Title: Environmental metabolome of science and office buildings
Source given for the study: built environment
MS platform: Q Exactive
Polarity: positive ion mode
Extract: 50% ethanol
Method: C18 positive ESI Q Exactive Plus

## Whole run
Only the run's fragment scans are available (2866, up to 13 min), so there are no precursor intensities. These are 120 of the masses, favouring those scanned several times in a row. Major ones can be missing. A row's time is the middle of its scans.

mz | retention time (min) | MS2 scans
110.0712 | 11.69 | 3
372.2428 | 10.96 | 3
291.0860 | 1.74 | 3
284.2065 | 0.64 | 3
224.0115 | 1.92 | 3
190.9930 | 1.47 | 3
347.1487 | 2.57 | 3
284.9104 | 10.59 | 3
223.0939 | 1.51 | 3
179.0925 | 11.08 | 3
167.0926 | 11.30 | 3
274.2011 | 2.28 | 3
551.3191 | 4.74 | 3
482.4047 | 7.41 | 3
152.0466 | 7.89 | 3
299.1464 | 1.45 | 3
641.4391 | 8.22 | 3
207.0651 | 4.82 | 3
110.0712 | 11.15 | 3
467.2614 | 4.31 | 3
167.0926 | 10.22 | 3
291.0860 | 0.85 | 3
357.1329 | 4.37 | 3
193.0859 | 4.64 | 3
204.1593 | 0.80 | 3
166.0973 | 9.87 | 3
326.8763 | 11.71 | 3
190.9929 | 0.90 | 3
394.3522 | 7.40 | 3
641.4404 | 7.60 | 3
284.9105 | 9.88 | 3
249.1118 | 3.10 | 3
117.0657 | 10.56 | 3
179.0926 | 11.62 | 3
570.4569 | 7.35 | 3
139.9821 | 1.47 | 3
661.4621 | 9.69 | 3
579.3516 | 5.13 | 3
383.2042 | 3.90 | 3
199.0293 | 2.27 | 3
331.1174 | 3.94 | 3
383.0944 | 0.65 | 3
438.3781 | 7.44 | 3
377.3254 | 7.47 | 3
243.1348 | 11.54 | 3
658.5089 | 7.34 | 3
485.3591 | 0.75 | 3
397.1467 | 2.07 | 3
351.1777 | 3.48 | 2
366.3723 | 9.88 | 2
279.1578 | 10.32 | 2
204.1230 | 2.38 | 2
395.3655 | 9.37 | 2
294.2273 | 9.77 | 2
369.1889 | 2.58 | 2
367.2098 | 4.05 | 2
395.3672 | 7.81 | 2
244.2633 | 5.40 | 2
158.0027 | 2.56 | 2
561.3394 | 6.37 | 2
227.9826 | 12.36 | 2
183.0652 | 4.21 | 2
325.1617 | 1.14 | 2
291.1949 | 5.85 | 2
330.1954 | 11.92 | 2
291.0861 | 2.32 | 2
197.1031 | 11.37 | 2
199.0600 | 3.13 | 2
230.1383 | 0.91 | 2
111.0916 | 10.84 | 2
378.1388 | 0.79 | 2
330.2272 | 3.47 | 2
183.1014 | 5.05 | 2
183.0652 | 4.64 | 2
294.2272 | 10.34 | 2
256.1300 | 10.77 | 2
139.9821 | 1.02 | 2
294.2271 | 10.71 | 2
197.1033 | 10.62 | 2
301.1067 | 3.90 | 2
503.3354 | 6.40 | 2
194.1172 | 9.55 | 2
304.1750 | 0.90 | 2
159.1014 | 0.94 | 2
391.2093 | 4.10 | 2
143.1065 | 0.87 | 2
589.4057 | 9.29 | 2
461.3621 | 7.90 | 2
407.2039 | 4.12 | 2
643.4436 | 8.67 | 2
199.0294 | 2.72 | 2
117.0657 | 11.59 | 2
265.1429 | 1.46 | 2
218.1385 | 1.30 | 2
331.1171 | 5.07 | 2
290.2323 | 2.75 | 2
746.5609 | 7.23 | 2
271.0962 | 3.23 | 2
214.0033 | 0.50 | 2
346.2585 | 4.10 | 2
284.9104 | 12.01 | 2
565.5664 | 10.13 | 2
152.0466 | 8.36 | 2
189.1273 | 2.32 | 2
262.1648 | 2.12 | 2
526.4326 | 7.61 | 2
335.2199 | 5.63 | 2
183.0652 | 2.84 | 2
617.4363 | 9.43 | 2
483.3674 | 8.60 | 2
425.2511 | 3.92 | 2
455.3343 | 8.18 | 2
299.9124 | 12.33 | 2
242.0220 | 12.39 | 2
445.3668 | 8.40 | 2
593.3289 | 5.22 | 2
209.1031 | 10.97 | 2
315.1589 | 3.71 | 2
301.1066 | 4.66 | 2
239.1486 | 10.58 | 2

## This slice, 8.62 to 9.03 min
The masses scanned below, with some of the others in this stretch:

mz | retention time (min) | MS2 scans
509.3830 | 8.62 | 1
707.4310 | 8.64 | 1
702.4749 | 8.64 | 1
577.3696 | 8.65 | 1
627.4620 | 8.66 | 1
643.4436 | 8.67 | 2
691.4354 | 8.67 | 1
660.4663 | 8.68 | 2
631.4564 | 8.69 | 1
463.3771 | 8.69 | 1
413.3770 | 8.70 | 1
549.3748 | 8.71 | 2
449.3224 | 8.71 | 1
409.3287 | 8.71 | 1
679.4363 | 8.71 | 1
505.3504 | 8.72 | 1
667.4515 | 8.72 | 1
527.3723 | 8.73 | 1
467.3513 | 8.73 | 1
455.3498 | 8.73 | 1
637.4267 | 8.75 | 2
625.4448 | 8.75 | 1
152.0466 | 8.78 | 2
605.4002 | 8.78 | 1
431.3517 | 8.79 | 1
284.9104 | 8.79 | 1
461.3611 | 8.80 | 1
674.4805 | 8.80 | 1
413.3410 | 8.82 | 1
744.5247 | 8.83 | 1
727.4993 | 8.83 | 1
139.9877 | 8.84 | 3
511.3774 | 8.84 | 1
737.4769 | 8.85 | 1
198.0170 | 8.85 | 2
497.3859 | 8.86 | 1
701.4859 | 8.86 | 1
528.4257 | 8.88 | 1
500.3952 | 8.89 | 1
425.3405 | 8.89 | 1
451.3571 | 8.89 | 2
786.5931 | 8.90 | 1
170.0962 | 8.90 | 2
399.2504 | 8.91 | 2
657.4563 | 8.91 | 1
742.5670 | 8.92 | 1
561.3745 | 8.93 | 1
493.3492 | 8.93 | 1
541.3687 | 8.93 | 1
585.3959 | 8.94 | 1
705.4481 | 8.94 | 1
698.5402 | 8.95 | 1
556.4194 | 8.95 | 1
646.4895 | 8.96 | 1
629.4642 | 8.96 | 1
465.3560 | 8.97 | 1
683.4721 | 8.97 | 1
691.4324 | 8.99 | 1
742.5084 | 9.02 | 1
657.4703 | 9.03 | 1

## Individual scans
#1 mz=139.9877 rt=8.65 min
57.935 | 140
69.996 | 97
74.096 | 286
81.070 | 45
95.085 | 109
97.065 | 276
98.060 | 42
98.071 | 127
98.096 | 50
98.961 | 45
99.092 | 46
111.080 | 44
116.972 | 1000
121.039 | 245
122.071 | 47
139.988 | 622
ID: Likely inorganic or metal-containing ion. A better scan would help confirm this.

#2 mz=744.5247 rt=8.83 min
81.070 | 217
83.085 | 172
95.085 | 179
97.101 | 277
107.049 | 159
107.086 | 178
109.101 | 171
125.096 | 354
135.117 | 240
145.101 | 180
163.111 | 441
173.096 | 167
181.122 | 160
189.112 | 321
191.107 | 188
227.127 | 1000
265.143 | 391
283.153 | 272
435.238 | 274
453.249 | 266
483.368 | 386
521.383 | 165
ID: Best ion formula, uncertain: C40H74NO11+.

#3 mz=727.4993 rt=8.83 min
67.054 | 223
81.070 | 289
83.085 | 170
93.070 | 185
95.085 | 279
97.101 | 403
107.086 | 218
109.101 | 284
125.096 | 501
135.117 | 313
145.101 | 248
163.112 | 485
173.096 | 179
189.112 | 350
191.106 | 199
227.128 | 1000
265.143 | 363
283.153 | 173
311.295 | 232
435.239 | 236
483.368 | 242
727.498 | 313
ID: Best ion formula, uncertain: C40H71O11+.

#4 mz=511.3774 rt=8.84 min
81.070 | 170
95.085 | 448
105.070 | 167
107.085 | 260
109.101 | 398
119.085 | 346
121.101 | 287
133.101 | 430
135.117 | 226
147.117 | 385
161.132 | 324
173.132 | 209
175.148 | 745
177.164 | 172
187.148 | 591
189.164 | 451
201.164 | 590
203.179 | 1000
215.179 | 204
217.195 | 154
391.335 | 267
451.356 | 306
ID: The ion is C33H51O4+. Class: Prenol lipids.

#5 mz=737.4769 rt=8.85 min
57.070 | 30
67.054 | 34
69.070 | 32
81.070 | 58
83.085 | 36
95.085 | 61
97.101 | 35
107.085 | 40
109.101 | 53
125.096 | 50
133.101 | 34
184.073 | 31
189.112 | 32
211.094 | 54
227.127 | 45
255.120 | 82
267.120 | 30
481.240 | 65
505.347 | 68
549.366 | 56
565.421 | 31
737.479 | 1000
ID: Low-mass fragments fit 109.101 C8H13+, 107.085 C8H11+, 95.085 C7H11+, 83.085 C6H11+, 81.070 C6H9+.

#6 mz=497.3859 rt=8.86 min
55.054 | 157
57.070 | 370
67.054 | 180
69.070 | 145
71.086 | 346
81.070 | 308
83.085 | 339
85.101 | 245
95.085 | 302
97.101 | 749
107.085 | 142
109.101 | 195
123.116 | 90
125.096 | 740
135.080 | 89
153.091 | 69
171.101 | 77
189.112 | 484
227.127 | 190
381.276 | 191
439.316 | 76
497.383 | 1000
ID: Low-mass fragments fit 97.101 C7H13+, 83.085 C6H11+, 81.070 C6H9+, 71.086 C5H11+, 57.070 C4H9+.

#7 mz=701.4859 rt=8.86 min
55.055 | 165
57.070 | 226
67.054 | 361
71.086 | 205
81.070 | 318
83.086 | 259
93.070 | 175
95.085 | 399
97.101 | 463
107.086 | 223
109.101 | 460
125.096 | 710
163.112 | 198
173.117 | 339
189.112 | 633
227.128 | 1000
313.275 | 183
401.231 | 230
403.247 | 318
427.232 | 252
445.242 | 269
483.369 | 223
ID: Low-mass fragments fit 173.117 C9H17O3+, 109.101 C8H13+, 97.101 C7H13+, 95.085 C7H11+, 67.054 C5H7+. Ranked ion formulas (unconfirmed): C37H70N2O8P+ 0.75. If right, neutral C37H69N2O8P, [M+H]+.

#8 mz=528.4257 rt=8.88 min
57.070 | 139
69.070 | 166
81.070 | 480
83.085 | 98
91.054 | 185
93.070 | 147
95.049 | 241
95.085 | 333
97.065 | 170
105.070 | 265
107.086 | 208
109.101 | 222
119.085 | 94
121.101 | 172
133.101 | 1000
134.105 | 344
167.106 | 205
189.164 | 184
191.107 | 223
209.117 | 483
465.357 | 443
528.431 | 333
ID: Ion C30H58NO6+, likely [M+NH4]+ of C30H54O6; structure open.

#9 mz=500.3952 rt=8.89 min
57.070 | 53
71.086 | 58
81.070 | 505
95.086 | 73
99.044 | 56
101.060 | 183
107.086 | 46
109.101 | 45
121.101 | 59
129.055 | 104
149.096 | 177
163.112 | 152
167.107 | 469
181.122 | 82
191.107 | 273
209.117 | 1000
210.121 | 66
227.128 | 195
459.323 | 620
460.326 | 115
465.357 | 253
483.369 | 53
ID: Ion C28H54NO6+, likely [M+NH4]+ of C28H50O6; structure open.

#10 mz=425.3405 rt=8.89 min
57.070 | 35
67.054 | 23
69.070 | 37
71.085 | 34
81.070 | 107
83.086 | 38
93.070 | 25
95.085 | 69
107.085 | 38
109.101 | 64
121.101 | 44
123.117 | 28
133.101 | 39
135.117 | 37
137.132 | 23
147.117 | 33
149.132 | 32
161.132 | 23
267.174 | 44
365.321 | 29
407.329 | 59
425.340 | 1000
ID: The ion is C29H45O2+.

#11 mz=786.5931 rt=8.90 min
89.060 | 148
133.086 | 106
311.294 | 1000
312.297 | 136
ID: Tentatively CCCCCCCCCCCCCCCCCC(=O)OCCOCCOCCOCCOCCOCCOCCOCCOCCOCCOCCO or a related isomer (C40H80O13, [M+NH4]+). Class: Fatty Acyls.

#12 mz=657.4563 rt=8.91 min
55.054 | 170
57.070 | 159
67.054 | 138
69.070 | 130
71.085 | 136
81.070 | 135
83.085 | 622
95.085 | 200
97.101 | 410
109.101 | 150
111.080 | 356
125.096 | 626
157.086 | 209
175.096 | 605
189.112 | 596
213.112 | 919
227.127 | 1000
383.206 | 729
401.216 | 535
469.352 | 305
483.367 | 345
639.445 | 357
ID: Mass differences fit H2O to 639.445. Best ion formula, uncertain: C36H65O10+.

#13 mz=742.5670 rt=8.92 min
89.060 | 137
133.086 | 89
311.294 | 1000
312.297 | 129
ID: Tentatively CCCCCCCCCCCCCCCCCC(=O)OCCOCCOCCOCCOCCOCCOCCOCCOCCOCCO or a related isomer (C38H76O12, [M+NH4]+). Class: Fatty Acyls.

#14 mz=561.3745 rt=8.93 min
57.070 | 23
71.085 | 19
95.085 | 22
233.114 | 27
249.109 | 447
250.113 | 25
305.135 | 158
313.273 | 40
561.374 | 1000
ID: Best ion formula, uncertain: C31H54NaO7+.

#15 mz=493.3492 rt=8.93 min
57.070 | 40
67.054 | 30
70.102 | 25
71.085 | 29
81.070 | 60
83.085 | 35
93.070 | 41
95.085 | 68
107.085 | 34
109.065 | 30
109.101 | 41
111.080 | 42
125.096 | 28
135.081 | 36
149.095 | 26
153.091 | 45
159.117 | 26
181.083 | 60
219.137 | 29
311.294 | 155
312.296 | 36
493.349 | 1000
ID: Best ion formula, uncertain: C27H50NaO6+. A better scan would help confirm this.

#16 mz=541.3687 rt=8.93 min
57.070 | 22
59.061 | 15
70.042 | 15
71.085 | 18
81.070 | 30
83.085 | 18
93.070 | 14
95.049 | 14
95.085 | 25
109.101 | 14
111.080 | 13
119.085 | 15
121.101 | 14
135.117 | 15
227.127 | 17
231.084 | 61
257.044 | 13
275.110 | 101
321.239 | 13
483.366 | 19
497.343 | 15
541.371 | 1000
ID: Tentatively CCCCCCCCCCCCCCCCCC(=O)OCCOCCOCCOCCOCC(=O)O or a related isomer (C28H54O8, [M+Na]+). A better scan would help confirm this.

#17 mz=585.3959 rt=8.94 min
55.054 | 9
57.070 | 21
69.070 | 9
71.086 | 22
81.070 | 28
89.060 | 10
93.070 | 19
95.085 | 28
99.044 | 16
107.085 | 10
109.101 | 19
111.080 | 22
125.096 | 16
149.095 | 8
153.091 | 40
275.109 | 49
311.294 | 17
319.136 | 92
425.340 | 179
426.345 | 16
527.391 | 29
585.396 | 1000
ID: Likely CCCCCCCCCCCCCCCCCC(=O)OCCOCCOCCOCCOCCOCC(=O)O or a close isomer (C30H58O9, [M+Na]+). Class: Carboxylic acids and derivatives.

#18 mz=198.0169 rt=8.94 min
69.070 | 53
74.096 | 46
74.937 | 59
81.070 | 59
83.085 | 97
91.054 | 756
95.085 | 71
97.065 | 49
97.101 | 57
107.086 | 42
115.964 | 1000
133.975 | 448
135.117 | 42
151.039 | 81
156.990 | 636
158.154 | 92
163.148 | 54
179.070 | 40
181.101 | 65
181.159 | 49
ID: Not annotated.

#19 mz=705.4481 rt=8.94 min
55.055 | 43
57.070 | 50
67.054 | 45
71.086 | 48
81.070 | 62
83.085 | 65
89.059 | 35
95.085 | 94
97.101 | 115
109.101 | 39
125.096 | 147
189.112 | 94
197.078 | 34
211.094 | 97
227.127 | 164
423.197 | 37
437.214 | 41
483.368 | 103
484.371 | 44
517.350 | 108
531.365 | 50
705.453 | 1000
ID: Low-mass fragments fit 97.101 C7H13+, 95.085 C7H11+, 83.085 C6H11+, 81.070 C6H9+, 57.070 C4H9+.

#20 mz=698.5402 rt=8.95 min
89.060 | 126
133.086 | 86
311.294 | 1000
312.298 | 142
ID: Likely CCCCCCCCCCCCCCCCCC(=O)OCCOCCOCCOCCOCCOCCOCCOCCOCCO or a close isomer (C36H72O11, [M+NH4]+). Class: Fatty Acyls.

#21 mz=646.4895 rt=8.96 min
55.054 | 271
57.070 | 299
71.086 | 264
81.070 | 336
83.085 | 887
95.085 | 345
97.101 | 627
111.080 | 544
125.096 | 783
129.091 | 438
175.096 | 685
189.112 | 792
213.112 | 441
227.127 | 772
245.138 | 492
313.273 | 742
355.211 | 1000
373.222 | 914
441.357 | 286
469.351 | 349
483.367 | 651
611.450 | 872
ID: Best ion formula, uncertain: C35H68NO9+.

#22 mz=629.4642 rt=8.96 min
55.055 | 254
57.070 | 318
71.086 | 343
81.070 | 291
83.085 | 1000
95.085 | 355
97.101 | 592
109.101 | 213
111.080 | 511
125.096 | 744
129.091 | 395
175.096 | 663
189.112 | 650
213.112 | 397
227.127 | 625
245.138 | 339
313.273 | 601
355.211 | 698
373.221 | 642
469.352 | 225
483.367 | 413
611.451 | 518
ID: Best ion formula, uncertain: C35H65O9+.

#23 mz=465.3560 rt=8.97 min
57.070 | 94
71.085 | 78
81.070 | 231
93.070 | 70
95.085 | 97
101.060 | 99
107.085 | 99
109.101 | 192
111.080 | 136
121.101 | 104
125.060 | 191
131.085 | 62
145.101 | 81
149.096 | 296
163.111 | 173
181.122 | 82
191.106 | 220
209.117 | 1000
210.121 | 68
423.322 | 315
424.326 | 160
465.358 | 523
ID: Low-mass fragments fit 163.111 C11H15O+, 149.096 C10H13O+, 125.060 C7H9O2+, 109.101 C8H13+, 81.070 C6H9+.

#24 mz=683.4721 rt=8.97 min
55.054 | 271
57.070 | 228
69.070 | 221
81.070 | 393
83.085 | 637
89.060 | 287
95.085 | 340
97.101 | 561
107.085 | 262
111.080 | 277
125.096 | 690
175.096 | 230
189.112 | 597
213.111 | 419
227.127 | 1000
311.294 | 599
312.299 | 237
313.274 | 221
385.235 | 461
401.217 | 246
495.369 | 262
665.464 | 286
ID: Best ion formula, uncertain: C38H67O10+.

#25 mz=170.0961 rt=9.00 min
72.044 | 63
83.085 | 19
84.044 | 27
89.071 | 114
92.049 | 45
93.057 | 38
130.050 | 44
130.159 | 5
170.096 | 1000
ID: Mass differences fit C6H6 to 92.049. The ion is C12H12N+.

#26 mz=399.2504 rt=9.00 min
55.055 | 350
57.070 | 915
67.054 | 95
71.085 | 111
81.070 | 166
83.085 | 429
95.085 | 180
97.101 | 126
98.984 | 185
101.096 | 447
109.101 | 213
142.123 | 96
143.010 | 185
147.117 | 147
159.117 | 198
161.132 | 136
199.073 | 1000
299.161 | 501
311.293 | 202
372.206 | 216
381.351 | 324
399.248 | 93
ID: Tentatively Tri(butoxyethyl)phosphate, CCCCOCCOP(=O)(OCCOCCCC)OCCOCCCC (C18H39O7P, [M+H]+).
Chance of each structure for C18H39O7P [M+H]+: Tri(butoxyethyl)phosphate, CCCCOCCOP(=O)(OCCOCCCC)OCCOCCCC: 0.66; tris[2-(2-methylpropoxy)ethyl] phosphate, CC(C)COCCOP(=O)(OCCOCC(C)C)OCCOCC(C)C: 0.03; tris(2-butan-2-yloxyethyl) phosphate, CCC(C)OCCOP(=O)(OCCOC(C)CC)OCCOC(C)CC: 0.03; not listed: 0.28

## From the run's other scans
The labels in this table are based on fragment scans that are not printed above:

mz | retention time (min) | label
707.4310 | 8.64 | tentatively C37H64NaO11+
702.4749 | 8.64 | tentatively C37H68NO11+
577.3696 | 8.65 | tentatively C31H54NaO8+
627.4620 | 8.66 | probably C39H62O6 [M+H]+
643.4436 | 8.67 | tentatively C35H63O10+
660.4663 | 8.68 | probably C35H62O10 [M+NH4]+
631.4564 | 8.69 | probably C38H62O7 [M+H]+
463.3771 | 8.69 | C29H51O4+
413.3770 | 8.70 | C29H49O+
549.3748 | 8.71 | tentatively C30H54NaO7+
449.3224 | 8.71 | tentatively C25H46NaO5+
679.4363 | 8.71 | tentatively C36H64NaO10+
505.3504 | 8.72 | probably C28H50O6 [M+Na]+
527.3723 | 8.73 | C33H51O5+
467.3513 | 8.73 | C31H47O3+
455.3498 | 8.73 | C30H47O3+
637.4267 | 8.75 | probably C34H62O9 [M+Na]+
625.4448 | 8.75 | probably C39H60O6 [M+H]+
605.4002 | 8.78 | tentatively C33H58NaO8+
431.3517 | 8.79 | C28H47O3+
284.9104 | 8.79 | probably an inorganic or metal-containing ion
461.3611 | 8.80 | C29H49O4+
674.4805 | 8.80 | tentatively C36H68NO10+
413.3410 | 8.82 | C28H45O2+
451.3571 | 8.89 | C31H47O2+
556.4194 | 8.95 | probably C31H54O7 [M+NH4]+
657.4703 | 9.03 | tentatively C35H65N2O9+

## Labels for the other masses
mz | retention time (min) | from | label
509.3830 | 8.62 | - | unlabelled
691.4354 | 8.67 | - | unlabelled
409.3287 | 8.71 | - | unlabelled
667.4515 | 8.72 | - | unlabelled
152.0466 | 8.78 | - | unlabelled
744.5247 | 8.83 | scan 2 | tentatively C40H74NO11+
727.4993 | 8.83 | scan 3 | tentatively C40H71O11+
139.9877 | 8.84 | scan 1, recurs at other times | probably an inorganic or metal-containing ion (perhaps background, or a peak's tail)
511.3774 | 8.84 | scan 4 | C33H51O4+
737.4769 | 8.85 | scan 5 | unlabelled
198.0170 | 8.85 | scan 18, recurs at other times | unlabelled (perhaps background, or a peak's tail)
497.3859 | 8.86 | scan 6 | unlabelled
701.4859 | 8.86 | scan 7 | unlabelled
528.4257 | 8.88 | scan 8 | probably C30H54O6 [M+NH4]+
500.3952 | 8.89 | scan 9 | probably C28H50O6 [M+NH4]+
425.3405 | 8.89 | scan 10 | C29H45O2+
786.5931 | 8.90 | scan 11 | tentatively CCCCCCCCCCCCCCCCCC(=O)OCCOCCOCCOCCOCCOCCOCCOCCOCCOCCOCCO or an isomer, C40H80O13 [M+NH4]+, usually a lab contaminant
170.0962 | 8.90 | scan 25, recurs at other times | probably C12H12N+ (perhaps background, or a peak's tail)
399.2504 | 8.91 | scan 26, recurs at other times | tentatively Tri(butoxyethyl)phosphate, C18H39O7P [M+H]+, usually a lab contaminant (perhaps background, or a peak's tail)
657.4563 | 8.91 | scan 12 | tentatively C36H65O10+
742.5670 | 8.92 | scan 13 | tentatively CCCCCCCCCCCCCCCCCC(=O)OCCOCCOCCOCCOCCOCCOCCOCCOCCOCCO or an isomer, C38H76O12 [M+NH4]+, usually a lab contaminant
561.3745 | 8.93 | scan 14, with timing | probably [M+Na]+ of the molecule that gives 556.4194 (C31H54O7)
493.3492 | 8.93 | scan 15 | tentatively C27H50NaO6+
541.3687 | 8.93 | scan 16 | tentatively CCCCCCCCCCCCCCCCCC(=O)OCCOCCOCCOCCOCC(=O)O or an isomer, C28H54O8 [M+Na]+, usually a lab contaminant
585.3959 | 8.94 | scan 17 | likely CCCCCCCCCCCCCCCCCC(=O)OCCOCCOCCOCCOCCOCC(=O)O or an isomer, C30H58O9 [M+Na]+, usually a lab contaminant
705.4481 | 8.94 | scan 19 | unlabelled
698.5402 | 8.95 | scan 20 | likely CCCCCCCCCCCCCCCCCC(=O)OCCOCCOCCOCCOCCOCCOCCOCCOCCO or an isomer, C36H72O11 [M+NH4]+, usually a lab contaminant
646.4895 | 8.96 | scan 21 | tentatively C35H68NO9+
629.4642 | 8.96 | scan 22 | tentatively C35H65O9+
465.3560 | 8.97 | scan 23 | unlabelled
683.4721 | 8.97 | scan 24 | tentatively C38H67O10+
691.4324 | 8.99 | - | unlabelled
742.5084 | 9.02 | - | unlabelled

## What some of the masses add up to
- At 8.95 min, 2 masses probably come from one molecule, C31H54O7: 556.4194 [M+NH4]+ and 561.3745 [M+Na]+.